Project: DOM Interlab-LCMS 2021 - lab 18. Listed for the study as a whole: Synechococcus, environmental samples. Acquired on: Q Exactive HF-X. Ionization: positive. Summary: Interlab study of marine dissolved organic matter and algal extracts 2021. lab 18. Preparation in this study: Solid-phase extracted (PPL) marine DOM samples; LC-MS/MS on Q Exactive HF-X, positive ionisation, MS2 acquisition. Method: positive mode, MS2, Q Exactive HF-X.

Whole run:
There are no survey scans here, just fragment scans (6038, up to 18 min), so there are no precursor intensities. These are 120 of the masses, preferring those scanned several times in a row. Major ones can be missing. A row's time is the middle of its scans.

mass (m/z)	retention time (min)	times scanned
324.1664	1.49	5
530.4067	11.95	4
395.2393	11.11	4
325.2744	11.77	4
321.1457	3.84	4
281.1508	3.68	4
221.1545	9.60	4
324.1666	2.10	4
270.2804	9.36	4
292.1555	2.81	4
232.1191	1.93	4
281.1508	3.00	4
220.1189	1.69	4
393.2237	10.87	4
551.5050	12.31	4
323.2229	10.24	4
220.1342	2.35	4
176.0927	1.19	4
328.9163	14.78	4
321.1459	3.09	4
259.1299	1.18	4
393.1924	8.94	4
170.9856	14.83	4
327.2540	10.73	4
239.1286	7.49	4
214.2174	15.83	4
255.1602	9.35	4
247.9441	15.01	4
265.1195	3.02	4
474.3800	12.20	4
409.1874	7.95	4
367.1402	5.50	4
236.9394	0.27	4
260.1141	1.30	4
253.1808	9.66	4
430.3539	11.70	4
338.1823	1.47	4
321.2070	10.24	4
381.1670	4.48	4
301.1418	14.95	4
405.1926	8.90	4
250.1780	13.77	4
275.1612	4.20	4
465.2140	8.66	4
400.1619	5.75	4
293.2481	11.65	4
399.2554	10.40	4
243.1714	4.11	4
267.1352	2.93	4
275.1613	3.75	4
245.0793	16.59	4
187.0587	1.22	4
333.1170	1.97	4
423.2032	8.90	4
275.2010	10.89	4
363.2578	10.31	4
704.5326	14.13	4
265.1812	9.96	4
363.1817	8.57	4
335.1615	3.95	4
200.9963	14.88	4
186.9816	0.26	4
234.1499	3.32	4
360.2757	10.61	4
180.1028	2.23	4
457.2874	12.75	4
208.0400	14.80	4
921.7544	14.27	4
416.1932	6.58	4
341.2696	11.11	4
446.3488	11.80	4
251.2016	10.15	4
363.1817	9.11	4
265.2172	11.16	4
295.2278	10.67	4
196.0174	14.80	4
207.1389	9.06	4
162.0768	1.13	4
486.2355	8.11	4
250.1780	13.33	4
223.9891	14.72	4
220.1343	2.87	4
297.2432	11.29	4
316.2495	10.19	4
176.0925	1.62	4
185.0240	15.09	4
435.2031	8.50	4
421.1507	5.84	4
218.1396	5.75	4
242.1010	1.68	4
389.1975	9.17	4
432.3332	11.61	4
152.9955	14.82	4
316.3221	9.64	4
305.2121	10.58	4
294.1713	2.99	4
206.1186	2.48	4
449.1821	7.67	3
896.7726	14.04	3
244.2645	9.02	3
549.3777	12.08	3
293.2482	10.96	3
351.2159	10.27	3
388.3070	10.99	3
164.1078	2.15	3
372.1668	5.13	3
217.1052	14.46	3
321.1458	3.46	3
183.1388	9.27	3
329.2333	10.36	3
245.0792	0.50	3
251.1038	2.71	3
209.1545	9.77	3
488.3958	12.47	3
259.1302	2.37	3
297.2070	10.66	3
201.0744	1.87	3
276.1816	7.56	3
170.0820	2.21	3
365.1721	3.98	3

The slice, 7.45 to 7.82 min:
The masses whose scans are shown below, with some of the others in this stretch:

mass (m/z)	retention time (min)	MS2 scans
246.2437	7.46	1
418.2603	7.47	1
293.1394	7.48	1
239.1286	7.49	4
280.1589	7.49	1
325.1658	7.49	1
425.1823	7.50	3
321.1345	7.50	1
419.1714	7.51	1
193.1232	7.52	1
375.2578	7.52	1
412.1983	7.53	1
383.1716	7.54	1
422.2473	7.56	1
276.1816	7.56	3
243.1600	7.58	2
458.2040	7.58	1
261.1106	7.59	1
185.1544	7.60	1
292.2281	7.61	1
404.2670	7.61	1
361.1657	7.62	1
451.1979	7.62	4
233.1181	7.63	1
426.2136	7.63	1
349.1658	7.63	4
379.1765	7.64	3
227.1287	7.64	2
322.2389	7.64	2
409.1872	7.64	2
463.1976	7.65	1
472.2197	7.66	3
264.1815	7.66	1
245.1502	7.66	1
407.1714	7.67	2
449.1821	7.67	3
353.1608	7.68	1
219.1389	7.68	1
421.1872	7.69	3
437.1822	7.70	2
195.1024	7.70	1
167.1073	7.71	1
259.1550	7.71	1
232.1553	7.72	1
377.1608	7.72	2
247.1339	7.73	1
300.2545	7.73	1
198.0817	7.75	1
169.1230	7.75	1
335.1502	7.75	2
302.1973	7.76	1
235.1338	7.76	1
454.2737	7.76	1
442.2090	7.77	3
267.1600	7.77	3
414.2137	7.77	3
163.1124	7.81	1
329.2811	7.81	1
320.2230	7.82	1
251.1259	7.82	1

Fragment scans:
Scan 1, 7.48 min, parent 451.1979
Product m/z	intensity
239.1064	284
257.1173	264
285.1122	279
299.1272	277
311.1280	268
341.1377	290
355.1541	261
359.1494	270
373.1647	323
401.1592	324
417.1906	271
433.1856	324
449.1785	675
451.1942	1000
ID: Ion formula probably C23H31O9+. (p = 0.80).
Peak assignments: 239.1064 = C16H15O2+; 257.1173 = C16H17O3+; 285.1122 = C17H17O4+; 299.1272 = C18H19O4+; 341.1377 = C20H21O5+; 355.1541 = C21H23O5+; 359.1494 = C20H23O6+ (C3H8O3 lost); 373.1647 = C21H25O6+ (C2H6O3 lost); 401.1592 = C22H25O7+; 433.1856 = C23H29O8+ (H2O lost); 451.1942 = precursor

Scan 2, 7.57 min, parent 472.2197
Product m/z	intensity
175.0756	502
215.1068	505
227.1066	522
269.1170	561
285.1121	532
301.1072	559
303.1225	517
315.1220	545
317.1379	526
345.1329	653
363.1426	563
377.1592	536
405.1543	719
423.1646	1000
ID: Ion formula probably C22H34NO10+. This spectrum alone may not be enough to confirm it. (p = 0.59).
Peak assignments: 175.0756 = C11H11O2+; 215.1068 = C14H15O2+; 227.1066 = C15H15O2+; 345.1329 = C19H21O6+; 363.1426 = C19H23O7+; 377.1592 = C20H25O7+; 405.1543 = C21H25O8+; 423.1646 = C21H27O9+

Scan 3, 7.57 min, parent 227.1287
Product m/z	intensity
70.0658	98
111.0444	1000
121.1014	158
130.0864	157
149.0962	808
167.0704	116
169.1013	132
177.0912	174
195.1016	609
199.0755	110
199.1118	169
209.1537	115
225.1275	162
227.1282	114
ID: C12H19O4+; most likely C12H18O4 as [M+H]+. No structure assigned. (p = 0.83).
Peak assignments: 111.0444 = C6H7O2+; 121.1014 = C9H13+; 149.0962 = C10H13O+ (C2H6O3 lost); 167.0704 = C9H11O3+ (C3H8O lost); 177.0912 = C11H13O2+; 195.1016 = C11H15O3+ (CH4O lost); 227.1282 = precursor

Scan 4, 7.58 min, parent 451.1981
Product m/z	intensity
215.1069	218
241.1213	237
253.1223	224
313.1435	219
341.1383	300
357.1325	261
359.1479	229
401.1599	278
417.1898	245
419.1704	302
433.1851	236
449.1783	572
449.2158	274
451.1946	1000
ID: Ion formula probably C23H31O9+. (p = 0.78).
Peak assignments: 215.1069 = C14H15O2+; 253.1223 = C17H17O2+; 313.1435 = C19H21O4+; 341.1383 = C20H21O5+; 357.1325 = C20H21O6+; 359.1479 = C20H23O6+ (C3H8O3 lost); 401.1599 = C22H25O7+; 419.1704 = C22H27O8+ (CH4O lost); 433.1851 = C23H29O8+ (H2O lost); 451.1946 = precursor

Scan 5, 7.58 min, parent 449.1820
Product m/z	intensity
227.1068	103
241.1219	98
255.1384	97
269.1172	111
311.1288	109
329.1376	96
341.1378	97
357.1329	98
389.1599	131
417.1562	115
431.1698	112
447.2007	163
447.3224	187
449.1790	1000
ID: C23H29O9+; most likely C23H28O9 as [M+H]+. No structure assigned. (p = 0.83).
Peak assignments: 227.1068 = C15H15O2+; 241.1219 = C16H17O2+; 255.1384 = C17H19O2+; 269.1172 = C17H17O3+; 311.1288 = C19H19O4+; 329.1376 = C19H21O5+; 341.1378 = C20H21O5+; 357.1329 = C20H21O6+ (C3H8O3 lost); 389.1599 = C21H25O7+ (C2H4O2 lost); 417.1562 = C22H25O8+ (CH4O lost); 431.1698 = C23H27O8+ (H2O lost); 449.1790 = precursor

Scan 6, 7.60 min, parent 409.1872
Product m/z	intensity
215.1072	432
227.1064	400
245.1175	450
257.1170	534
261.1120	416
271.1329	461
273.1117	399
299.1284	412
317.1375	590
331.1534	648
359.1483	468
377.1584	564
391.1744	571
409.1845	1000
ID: Ion formula probably C21H29O8+. (p = 0.84).
Peak assignments: 215.1072 = C14H15O2+; 227.1064 = C15H15O2+; 245.1175 = C15H17O3+; 257.1170 = C16H17O3+; 261.1120 = C15H17O4+; 271.1329 = C17H19O3+; 273.1117 = C16H17O4+; 299.1284 = C18H19O4+; 317.1375 = C18H21O5+ (C3H8O3 lost); 331.1534 = C19H23O5+ (C2H6O3 lost); 359.1483 = C20H23O6+; 377.1584 = C20H25O7+ (CH4O lost); 391.1744 = C21H27O7+ (H2O lost); 409.1845 = precursor

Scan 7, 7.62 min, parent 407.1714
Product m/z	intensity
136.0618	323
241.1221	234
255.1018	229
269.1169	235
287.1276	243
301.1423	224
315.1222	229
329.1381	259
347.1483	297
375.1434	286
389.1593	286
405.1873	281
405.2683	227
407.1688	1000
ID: C21H27O8+; most likely C21H26O8 as [M+H]+. No structure assigned. (p = 0.83).
Peak assignments: 241.1221 = C16H17O2+; 255.1018 = C16H15O3+; 269.1169 = C17H17O3+; 287.1276 = C17H19O4+; 301.1423 = C18H21O4+; 315.1222 = C18H19O5+ (C3H8O3 lost); 329.1381 = C19H21O5+ (C2H6O3 lost); 347.1483 = C19H23O6+ (C2H4O2 lost); 375.1434 = C20H23O7+ (CH4O lost); 389.1593 = C21H25O7+ (H2O lost); 407.1688 = precursor

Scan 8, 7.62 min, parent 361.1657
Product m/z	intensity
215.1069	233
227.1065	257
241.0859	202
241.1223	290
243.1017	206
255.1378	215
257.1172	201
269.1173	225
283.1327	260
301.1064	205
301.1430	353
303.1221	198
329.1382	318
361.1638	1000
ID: C20H25O6+; most likely C20H24O6 as [M+H]+. No structure assigned. (p = 0.87).
Peak assignments: 215.1069 = C14H15O2+; 227.1065 = C15H15O2+; 241.0859 = C15H13O3+; 241.1223 = C16H17O2+; 243.1017 = C15H15O3+; 255.1378 = C17H19O2+; 257.1172 = C16H17O3+; 269.1173 = C17H17O3+ (C3H8O3 lost); 283.1327 = C18H19O3+ (C2H6O3 lost); 301.1064 = C17H17O5+ (C3H8O lost); 301.1430 = C18H21O4+ (C2H4O2 lost); 303.1221 = C17H19O5+ (C3H6O lost); 329.1382 = C19H21O5+ (CH4O lost); 361.1638 = precursor

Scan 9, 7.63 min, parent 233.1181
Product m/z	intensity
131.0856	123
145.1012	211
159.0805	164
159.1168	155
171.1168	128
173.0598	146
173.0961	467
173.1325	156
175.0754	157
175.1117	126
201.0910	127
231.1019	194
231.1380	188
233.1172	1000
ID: Composition C14H17O3+; not identified further. (p = 1.00).
Peak assignments: 131.0856 = C10H11+; 145.1012 = C11H13+ (C3H4O3 lost); 159.0805 = C11H11O+ (C3H6O2 lost); 159.1168 = C12H15+ (C2H2O3 lost); 171.1168 = C13H15+ (CH2O3 lost); 173.0598 = C11H9O2+ (C3H8O lost); 173.0961 = C12H13O+ (C2H4O2 lost); 175.0754 = C11H11O2+ (C3H6O lost); 175.1117 = C12H15O+ (C2H2O2 lost); 201.0910 = C13H13O2+ (CH4O lost); 233.1172 = precursor

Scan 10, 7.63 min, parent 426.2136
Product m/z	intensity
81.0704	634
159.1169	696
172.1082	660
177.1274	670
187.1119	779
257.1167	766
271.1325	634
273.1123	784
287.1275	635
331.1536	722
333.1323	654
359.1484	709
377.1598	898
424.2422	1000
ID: Ion formula probably C21H32NO8+. (p = 0.57).
Peak assignments: 81.0704 = C6H9+; 159.1169 = C12H15+; 177.1274 = C12H17O+; 187.1119 = C13H15O+; 331.1536 = C19H23O5+; 333.1323 = C18H21O6+; 359.1484 = C20H23O6+; 377.1598 = C20H25O7+

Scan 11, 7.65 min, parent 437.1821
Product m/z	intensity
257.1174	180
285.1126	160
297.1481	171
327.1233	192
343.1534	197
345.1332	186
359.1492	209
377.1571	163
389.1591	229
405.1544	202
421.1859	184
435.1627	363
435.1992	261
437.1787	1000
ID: C22H29O9+; most likely C22H28O9 as [M+H]+. No structure assigned. (p = 0.83).
Peak assignments: 257.1174 = C16H17O3+; 285.1126 = C17H17O4+; 297.1481 = C19H21O3+; 327.1233 = C19H19O5+; 343.1534 = C20H23O5+ (C2H6O4 lost); 345.1332 = C19H21O6+ (C3H8O3 lost); 359.1492 = C20H23O6+ (C2H6O3 lost); 389.1591 = C21H25O7+ (CH4O2 lost); 405.1544 = C21H25O8+ (CH4O lost); 437.1787 = precursor

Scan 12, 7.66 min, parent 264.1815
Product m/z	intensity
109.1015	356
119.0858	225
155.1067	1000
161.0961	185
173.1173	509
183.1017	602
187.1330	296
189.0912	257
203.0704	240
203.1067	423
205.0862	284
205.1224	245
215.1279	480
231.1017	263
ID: C12H26NO5+; most likely C12H22O5 as [M+NH4]+. No structure assigned. (p = 0.98).
Peak assignments: 109.1015 = C8H13+; 119.0858 = C9H11+; 155.1067 = C9H15O2+; 161.0961 = C11H13O+; 173.1173 = C9H17O3+ (C3H9NO2 lost); 183.1017 = C10H15O3+; 187.1330 = C10H19O3+ (C2H7NO2 lost); 215.1279 = C11H19O4+

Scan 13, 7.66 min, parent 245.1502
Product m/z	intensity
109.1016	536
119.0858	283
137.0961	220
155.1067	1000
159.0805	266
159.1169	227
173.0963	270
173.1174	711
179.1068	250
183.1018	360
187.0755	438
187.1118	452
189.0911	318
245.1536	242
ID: By mass alone: 119.0858 C9H11+, 109.1016 C8H13+. Candidate ion formulas, none certain: C11H21N2O4+, score 0.14. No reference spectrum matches.

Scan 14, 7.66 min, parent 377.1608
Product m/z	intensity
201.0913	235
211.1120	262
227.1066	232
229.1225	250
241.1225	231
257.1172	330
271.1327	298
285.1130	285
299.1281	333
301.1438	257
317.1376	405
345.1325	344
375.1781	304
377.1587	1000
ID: C20H25O7+; most likely C20H24O7 as [M+H]+. No structure assigned. (p = 0.84).
Peak assignments: 201.0913 = C13H13O2+; 211.1120 = C15H15O+; 227.1066 = C15H15O2+; 229.1225 = C15H17O2+; 241.1225 = C16H17O2+; 257.1172 = C16H17O3+; 271.1327 = C17H19O3+; 285.1130 = C17H17O4+ (C3H8O3 lost); 299.1281 = C18H19O4+ (C2H6O3 lost); 301.1438 = C18H21O4+ (C2H4O3 lost); 317.1376 = C18H21O5+ (C2H4O2 lost); 345.1325 = C19H21O6+ (CH4O lost); 377.1587 = precursor

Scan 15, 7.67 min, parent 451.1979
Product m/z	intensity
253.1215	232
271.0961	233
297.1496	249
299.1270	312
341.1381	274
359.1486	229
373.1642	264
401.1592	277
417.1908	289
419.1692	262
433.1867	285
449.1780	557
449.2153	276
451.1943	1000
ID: Ion formula probably C23H31O9+. (p = 0.81).
Peak assignments: 253.1215 = C17H17O2+; 271.0961 = C16H15O4+; 297.1496 = C19H21O3+; 299.1270 = C18H19O4+; 341.1381 = C20H21O5+; 359.1486 = C20H23O6+ (C3H8O3 lost); 373.1642 = C21H25O6+ (C2H6O3 lost); 401.1592 = C22H25O7+; 419.1692 = C22H27O8+ (CH4O lost); 433.1867 = C23H29O8+ (H2O lost); 451.1943 = precursor

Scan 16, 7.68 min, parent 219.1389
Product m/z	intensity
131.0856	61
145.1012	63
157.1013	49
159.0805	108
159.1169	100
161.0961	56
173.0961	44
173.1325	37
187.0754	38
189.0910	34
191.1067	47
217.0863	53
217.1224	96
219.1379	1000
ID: Composition C14H19O2+; not identified further. (p = 1.00).
Peak assignments: 131.0856 = C10H11+ (C4H8O2 lost); 145.1012 = C11H13+ (C3H6O2 lost); 157.1013 = C12H13+ (C2H6O2 lost); 159.0805 = C11H11O+ (C3H8O lost); 159.1169 = C12H15+ (C2H4O2 lost); 161.0961 = C11H13O+ (C3H6O lost); 173.0961 = C12H13O+ (C2H6O lost); 173.1325 = C13H17+ (CH2O2 lost); 189.0910 = C12H13O2+ (C2H6 lost); 191.1067 = C12H15O2+ (C2H4 lost); 219.1379 = precursor

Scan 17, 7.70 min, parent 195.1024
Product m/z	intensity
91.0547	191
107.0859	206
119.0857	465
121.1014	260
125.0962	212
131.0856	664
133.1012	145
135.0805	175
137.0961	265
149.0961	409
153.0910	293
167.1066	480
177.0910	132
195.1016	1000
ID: Composition C11H15O3+; not identified further. (p = 1.00).
Peak assignments: 91.0547 = C7H7+; 107.0859 = C8H11+ (C3H4O3 lost); 119.0857 = C9H11+ (C2H4O3 lost); 121.1014 = C9H13+ (C2H2O3 lost); 125.0962 = C8H13O+ (C3H2O2 lost); 131.0856 = C10H11+ (CH2O2 + H2O lost); 133.1012 = C10H13+ (CH2O3 lost); 135.0805 = C9H11O+ (C2H4O2 lost); 137.0961 = C9H13O+ (C2H2O2 lost); 149.0961 = C10H13O+ (CH2O2 lost); 153.0910 = C9H13O2+ (C2H2O lost); 167.1066 = C10H15O2+ (CO lost); 177.0910 = C11H13O2+ (H2O lost); 195.1016 = precursor

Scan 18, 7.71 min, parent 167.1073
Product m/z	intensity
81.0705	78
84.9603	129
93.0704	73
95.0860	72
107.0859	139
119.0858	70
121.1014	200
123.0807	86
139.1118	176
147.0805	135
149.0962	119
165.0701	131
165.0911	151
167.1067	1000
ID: Composition C10H15O2+; not identified further. (p = 1.00).
Peak assignments: 81.0705 = C6H9+ (C4H6O2 lost); 93.0704 = C7H9+ (C3H6O2 lost); 95.0860 = C7H11+ (C3H4O2 lost); 107.0859 = C8H11+ (C2H4O2 lost); 119.0858 = C9H11+ (CH4O2 lost); 121.1014 = C9H13+ (CH2O2 lost); 123.0807 = C8H11O+ (C2H4O lost); 139.1118 = C9H15O+ (CO lost); 149.0962 = C10H13O+ (H2O lost); 167.1067 = precursor

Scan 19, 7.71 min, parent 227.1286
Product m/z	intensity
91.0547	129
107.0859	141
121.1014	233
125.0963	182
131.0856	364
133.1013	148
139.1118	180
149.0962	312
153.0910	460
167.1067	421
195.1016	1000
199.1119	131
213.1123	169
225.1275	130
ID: C12H19O4+; most likely C12H18O4 as [M+H]+. No structure assigned. (p = 0.92).
Peak assignments: 91.0547 = C7H7+; 107.0859 = C8H11+; 121.1014 = C9H13+; 125.0963 = C8H13O+; 131.0856 = C10H11+; 133.1013 = C10H13+ (C2H6O4 lost); 139.1118 = C9H15O+ (C3H4O3 lost); 149.0962 = C10H13O+ (C2H6O3 lost); 153.0910 = C9H13O2+ (C3H6O2 lost); 167.1067 = C10H15O2+ (C2H4O2 lost); 195.1016 = C11H15O3+ (CH4O lost); 213.1123 = C11H17O4+ (CH2 lost)

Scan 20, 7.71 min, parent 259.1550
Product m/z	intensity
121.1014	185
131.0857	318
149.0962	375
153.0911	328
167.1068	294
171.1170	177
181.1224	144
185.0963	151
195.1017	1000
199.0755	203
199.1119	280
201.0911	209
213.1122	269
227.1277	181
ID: C13H23O5+; most likely C13H22O5 as [M+H]+. No structure assigned. (p = 0.94).
Peak assignments: 121.1014 = C9H13+; 131.0857 = C10H11+; 149.0962 = C10H13O+; 153.0911 = C9H13O2+; 167.1068 = C10H15O2+ (C3H8O3 lost); 181.1224 = C11H17O2+ (C2H6O3 lost); 195.1017 = C11H15O3+; 213.1122 = C11H17O4+ (C2H6O lost); 227.1277 = C12H19O4+ (CH4O lost)

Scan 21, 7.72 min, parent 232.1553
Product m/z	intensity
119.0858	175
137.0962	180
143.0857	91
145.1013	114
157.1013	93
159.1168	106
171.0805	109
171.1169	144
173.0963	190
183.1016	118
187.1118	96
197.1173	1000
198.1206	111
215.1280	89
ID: C11H22NO4+; most likely C11H18O4 as [M+NH4]+. No structure assigned. (p = 1.00).
Peak assignments: 119.0858 = C9H11+; 137.0962 = C9H13O+; 143.0857 = C11H11+; 183.1016 = C10H15O3+; 197.1173 = C11H17O3+ (H2O + NH3 lost); 215.1280 = C11H19O4+ (NH3 lost)

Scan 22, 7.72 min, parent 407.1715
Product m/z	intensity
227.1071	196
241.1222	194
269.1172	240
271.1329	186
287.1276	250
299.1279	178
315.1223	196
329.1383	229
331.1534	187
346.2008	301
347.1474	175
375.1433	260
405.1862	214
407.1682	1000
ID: C21H27O8+; most likely C21H26O8 as [M+H]+. No structure assigned. (p = 0.82).
Peak assignments: 227.1071 = C15H15O2+; 241.1222 = C16H17O2+; 269.1172 = C17H17O3+; 271.1329 = C17H19O3+; 287.1276 = C17H19O4+; 299.1279 = C18H19O4+; 315.1223 = C18H19O5+ (C3H8O3 lost); 329.1383 = C19H21O5+ (C2H6O3 lost); 331.1534 = C19H23O5+ (C2H4O3 lost); 375.1433 = C20H23O7+ (CH4O lost); 407.1682 = precursor

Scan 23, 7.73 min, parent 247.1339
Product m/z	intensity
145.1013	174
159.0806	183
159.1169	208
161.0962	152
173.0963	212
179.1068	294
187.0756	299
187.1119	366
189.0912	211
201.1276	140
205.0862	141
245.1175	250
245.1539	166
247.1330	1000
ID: Composition C15H19O3+; not identified further. (p = 1.00).
Peak assignments: 145.1013 = C11H13+; 159.0806 = C11H11O+ (C4H8O2 lost); 159.1169 = C12H15+ (C3H4O3 lost); 161.0962 = C11H13O+ (C4H6O2 lost); 173.0963 = C12H13O+ (C3H6O2 lost); 179.1068 = C11H15O2+ (C4H4O lost); 187.0756 = C12H11O2+ (C3H8O lost); 187.1119 = C13H15O+ (C2H4O2 lost); 189.0912 = C12H13O2+ (C3H6O lost); 201.1276 = C14H17O+ (CH2O2 lost); 205.0862 = C12H13O3+ (C3H6 lost); 247.1330 = precursor

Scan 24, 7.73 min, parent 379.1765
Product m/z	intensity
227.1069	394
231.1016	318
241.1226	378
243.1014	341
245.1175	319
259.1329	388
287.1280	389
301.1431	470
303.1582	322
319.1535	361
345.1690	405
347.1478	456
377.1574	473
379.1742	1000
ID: C20H27O7+; most likely C20H26O7 as [M+H]+. No structure assigned. (p = 0.97).
Peak assignments: 227.1069 = C15H15O2+; 231.1016 = C14H15O3+; 241.1226 = C16H17O2+; 243.1014 = C15H15O3+; 245.1175 = C15H17O3+; 259.1329 = C16H19O3+; 287.1280 = C17H19O4+ (C3H8O3 lost); 301.1431 = C18H21O4+ (C2H6O3 lost); 303.1582 = C18H23O4+ (C2H4O3 lost); 319.1535 = C18H23O5+ (C2H4O2 lost); 347.1478 = C19H23O6+ (CH4O lost); 379.1742 = precursor

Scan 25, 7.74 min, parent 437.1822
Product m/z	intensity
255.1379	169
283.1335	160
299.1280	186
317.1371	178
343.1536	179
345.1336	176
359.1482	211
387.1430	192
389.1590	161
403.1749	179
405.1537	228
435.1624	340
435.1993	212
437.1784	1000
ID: Ion formula probably C22H29O9+. (p = 0.87).
Peak assignments: 255.1379 = C17H19O2+; 283.1335 = C18H19O3+; 299.1280 = C18H19O4+; 317.1371 = C18H21O5+; 343.1536 = C20H23O5+ (C2H6O4 lost); 345.1336 = C19H21O6+ (C3H8O3 lost); 359.1482 = C20H23O6+ (C2H6O3 lost); 387.1430 = C21H23O7+; 389.1590 = C21H25O7+ (CH4O2 lost); 405.1537 = C21H25O8+ (CH4O lost); 437.1784 = precursor

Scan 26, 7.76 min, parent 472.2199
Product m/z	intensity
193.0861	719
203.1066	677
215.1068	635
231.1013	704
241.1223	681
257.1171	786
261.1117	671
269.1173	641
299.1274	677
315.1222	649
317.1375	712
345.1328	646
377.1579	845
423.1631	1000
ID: Ion formula probably C22H34NO10+. This spectrum alone may not be enough to confirm it. (p = 0.59).
Peak assignments: 193.0861 = C11H13O3+; 203.1066 = C13H15O2+; 215.1068 = C14H15O2+; 231.1013 = C14H15O3+; 241.1223 = C16H17O2+; 257.1171 = C16H17O3+; 261.1117 = C15H17O4+; 345.1328 = C19H21O6+

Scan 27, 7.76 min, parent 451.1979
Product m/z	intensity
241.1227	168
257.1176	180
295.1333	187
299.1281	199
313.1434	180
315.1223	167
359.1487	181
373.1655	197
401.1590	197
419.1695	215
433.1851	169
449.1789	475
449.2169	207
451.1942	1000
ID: Ion formula probably C23H31O9+. (p = 0.59).
Peak assignments: 241.1227 = C16H17O2+; 257.1176 = C16H17O3+; 299.1281 = C18H19O4+; 313.1434 = C19H21O4+; 315.1223 = C18H19O5+; 359.1487 = C20H23O6+ (C3H8O3 lost); 373.1655 = C21H25O6+ (C2H6O3 lost); 401.1590 = C22H25O7+; 419.1695 = C22H27O8+ (CH4O lost); 433.1851 = C23H29O8+ (H2O lost); 451.1942 = precursor

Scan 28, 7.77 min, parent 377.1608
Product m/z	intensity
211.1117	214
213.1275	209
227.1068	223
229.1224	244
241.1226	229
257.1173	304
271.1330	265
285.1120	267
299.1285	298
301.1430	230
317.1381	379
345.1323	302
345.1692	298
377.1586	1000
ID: Composition C20H25O7+; not identified further. (p = 1.00).
Peak assignments: 211.1117 = C15H15O+; 213.1275 = C15H17O+; 227.1068 = C15H15O2+; 229.1224 = C15H17O2+; 241.1226 = C16H17O2+; 257.1173 = C16H17O3+; 271.1330 = C17H19O3+; 285.1120 = C17H17O4+ (C3H8O3 lost); 299.1285 = C18H19O4+ (C2H6O3 lost); 301.1430 = C18H21O4+ (C2H4O3 lost); 317.1381 = C18H21O5+ (C2H4O2 lost); 345.1323 = C19H21O6+ (CH4O lost); 377.1586 = precursor

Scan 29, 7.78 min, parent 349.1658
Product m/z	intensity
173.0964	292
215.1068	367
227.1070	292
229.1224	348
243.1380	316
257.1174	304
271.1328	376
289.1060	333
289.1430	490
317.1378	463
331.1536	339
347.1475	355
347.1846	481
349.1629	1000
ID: C19H25O6+; most likely C19H24O6 as [M+H]+. No structure assigned. (p = 0.83).
Peak assignments: 173.0964 = C12H13O+; 215.1068 = C14H15O2+; 227.1070 = C15H15O2+; 229.1224 = C15H17O2+; 243.1380 = C16H19O2+; 257.1174 = C16H17O3+ (C3H8O3 lost); 271.1328 = C17H19O3+ (C2H6O3 lost); 289.1060 = C16H17O5+ (C3H8O lost); 289.1430 = C17H21O4+ (C2H4O2 lost); 317.1378 = C18H21O5+ (CH4O lost); 331.1536 = C19H23O5+ (H2O lost); 349.1629 = precursor

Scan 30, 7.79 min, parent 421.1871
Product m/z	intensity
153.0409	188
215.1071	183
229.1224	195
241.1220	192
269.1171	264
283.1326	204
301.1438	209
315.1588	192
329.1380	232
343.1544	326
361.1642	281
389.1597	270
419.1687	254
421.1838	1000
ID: C22H29O8+; most likely C22H28O8 as [M+H]+. No structure assigned. (p = 0.93).
Peak assignments: 215.1071 = C14H15O2+; 229.1224 = C15H17O2+; 241.1220 = C16H17O2+; 269.1171 = C17H17O3+; 283.1326 = C18H19O3+; 301.1438 = C18H21O4+; 315.1588 = C19H23O4+; 329.1380 = C19H21O5+ (C3H8O3 lost); 343.1544 = C20H23O5+ (C2H6O3 lost); 361.1642 = C20H25O6+ (C2H4O2 lost); 389.1597 = C21H25O7+ (CH4O lost); 421.1838 = precursor
Ranked candidates for C22H28O8 [M+H]+: COC1=C(OC)C(=O)C2(C)C(C1)CC1OC(=O)CC3C(CO)=C(OC)C(=O)C2C13C 0.15; none of these 0.85

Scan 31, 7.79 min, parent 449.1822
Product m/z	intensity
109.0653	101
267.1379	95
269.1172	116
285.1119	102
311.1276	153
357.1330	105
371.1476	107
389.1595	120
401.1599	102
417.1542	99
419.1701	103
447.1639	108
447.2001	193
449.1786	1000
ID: Ion formula probably C23H29O9+. (p = 0.73).
Peak assignments: 109.0653 = C7H9O+; 267.1379 = C18H19O2+; 269.1172 = C17H17O3+; 285.1119 = C17H17O4+; 311.1276 = C19H19O4+; 357.1330 = C20H21O6+ (C3H8O3 lost); 371.1476 = C21H23O6+ (C2H6O3 lost); 389.1595 = C21H25O7+ (C2H4O2 lost); 401.1599 = C22H25O7+ (CH4O2 lost); 417.1542 = C22H25O8+ (CH4O lost); 419.1701 = C22H27O8+ (CH2O lost); 449.1786 = precursor

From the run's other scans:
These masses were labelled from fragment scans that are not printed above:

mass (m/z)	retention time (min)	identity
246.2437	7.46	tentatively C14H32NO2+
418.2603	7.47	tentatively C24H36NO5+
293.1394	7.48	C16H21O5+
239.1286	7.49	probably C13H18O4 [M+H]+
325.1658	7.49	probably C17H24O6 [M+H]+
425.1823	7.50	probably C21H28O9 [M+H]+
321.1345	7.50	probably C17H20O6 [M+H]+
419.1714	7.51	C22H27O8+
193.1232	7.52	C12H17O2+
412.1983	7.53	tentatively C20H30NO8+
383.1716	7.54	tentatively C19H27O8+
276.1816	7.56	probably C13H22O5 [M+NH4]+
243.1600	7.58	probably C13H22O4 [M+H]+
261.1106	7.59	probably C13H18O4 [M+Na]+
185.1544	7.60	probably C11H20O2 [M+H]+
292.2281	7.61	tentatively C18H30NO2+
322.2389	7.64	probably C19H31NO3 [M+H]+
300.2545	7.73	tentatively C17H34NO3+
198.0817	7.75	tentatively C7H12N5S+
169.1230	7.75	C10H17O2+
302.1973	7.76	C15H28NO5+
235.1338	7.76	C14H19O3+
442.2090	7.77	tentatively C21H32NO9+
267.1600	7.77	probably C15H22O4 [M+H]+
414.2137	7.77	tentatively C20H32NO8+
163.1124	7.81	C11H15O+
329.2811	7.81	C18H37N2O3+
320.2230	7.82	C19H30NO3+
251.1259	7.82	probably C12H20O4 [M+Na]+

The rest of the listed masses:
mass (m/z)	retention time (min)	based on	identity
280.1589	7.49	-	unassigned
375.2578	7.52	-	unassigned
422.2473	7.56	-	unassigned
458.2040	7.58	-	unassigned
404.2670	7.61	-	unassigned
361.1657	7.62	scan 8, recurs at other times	probably C20H24O6 [M+H]+ (perhaps background, or a peak's tail)
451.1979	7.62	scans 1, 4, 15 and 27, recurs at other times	tentatively C23H31O9+ (perhaps background, or a peak's tail)
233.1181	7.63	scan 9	C14H17O3+
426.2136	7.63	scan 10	tentatively C21H32NO8+
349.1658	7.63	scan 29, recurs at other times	probably C19H24O6 [M+H]+ (perhaps background, or a peak's tail)
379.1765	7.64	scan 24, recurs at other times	probably C20H26O7 [M+H]+ (perhaps background, or a peak's tail)
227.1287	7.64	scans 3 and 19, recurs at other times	probably C12H18O4 [M+H]+ (perhaps background, or a peak's tail)
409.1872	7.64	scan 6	tentatively C21H29O8+
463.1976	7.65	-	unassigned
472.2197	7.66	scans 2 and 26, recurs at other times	tentatively C22H34NO10+ (perhaps background, or a peak's tail)
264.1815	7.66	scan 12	probably C12H22O5 [M+NH4]+
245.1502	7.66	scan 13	unassigned
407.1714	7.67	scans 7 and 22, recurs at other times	probably C21H26O8 [M+H]+ (perhaps background, or a peak's tail)
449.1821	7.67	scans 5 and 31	probably C23H28O9 [M+H]+
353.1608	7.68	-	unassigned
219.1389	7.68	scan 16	C14H19O2+
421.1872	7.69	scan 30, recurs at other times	probably C22H28O8 [M+H]+ (perhaps background, or a peak's tail)
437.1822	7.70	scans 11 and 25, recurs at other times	probably C22H28O9 [M+H]+ (perhaps background, or a peak's tail)
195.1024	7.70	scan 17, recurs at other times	C11H15O3+ (perhaps background, or a peak's tail)
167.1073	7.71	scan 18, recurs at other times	C10H15O2+ (perhaps background, or a peak's tail)
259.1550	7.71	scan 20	probably C13H22O5 [M+H]+
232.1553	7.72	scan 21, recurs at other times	probably C11H18O4 [M+NH4]+ (perhaps background, or a peak's tail)
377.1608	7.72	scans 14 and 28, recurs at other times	probably C20H24O7 [M+H]+ (perhaps background, or a peak's tail)
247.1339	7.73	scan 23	C15H19O3+
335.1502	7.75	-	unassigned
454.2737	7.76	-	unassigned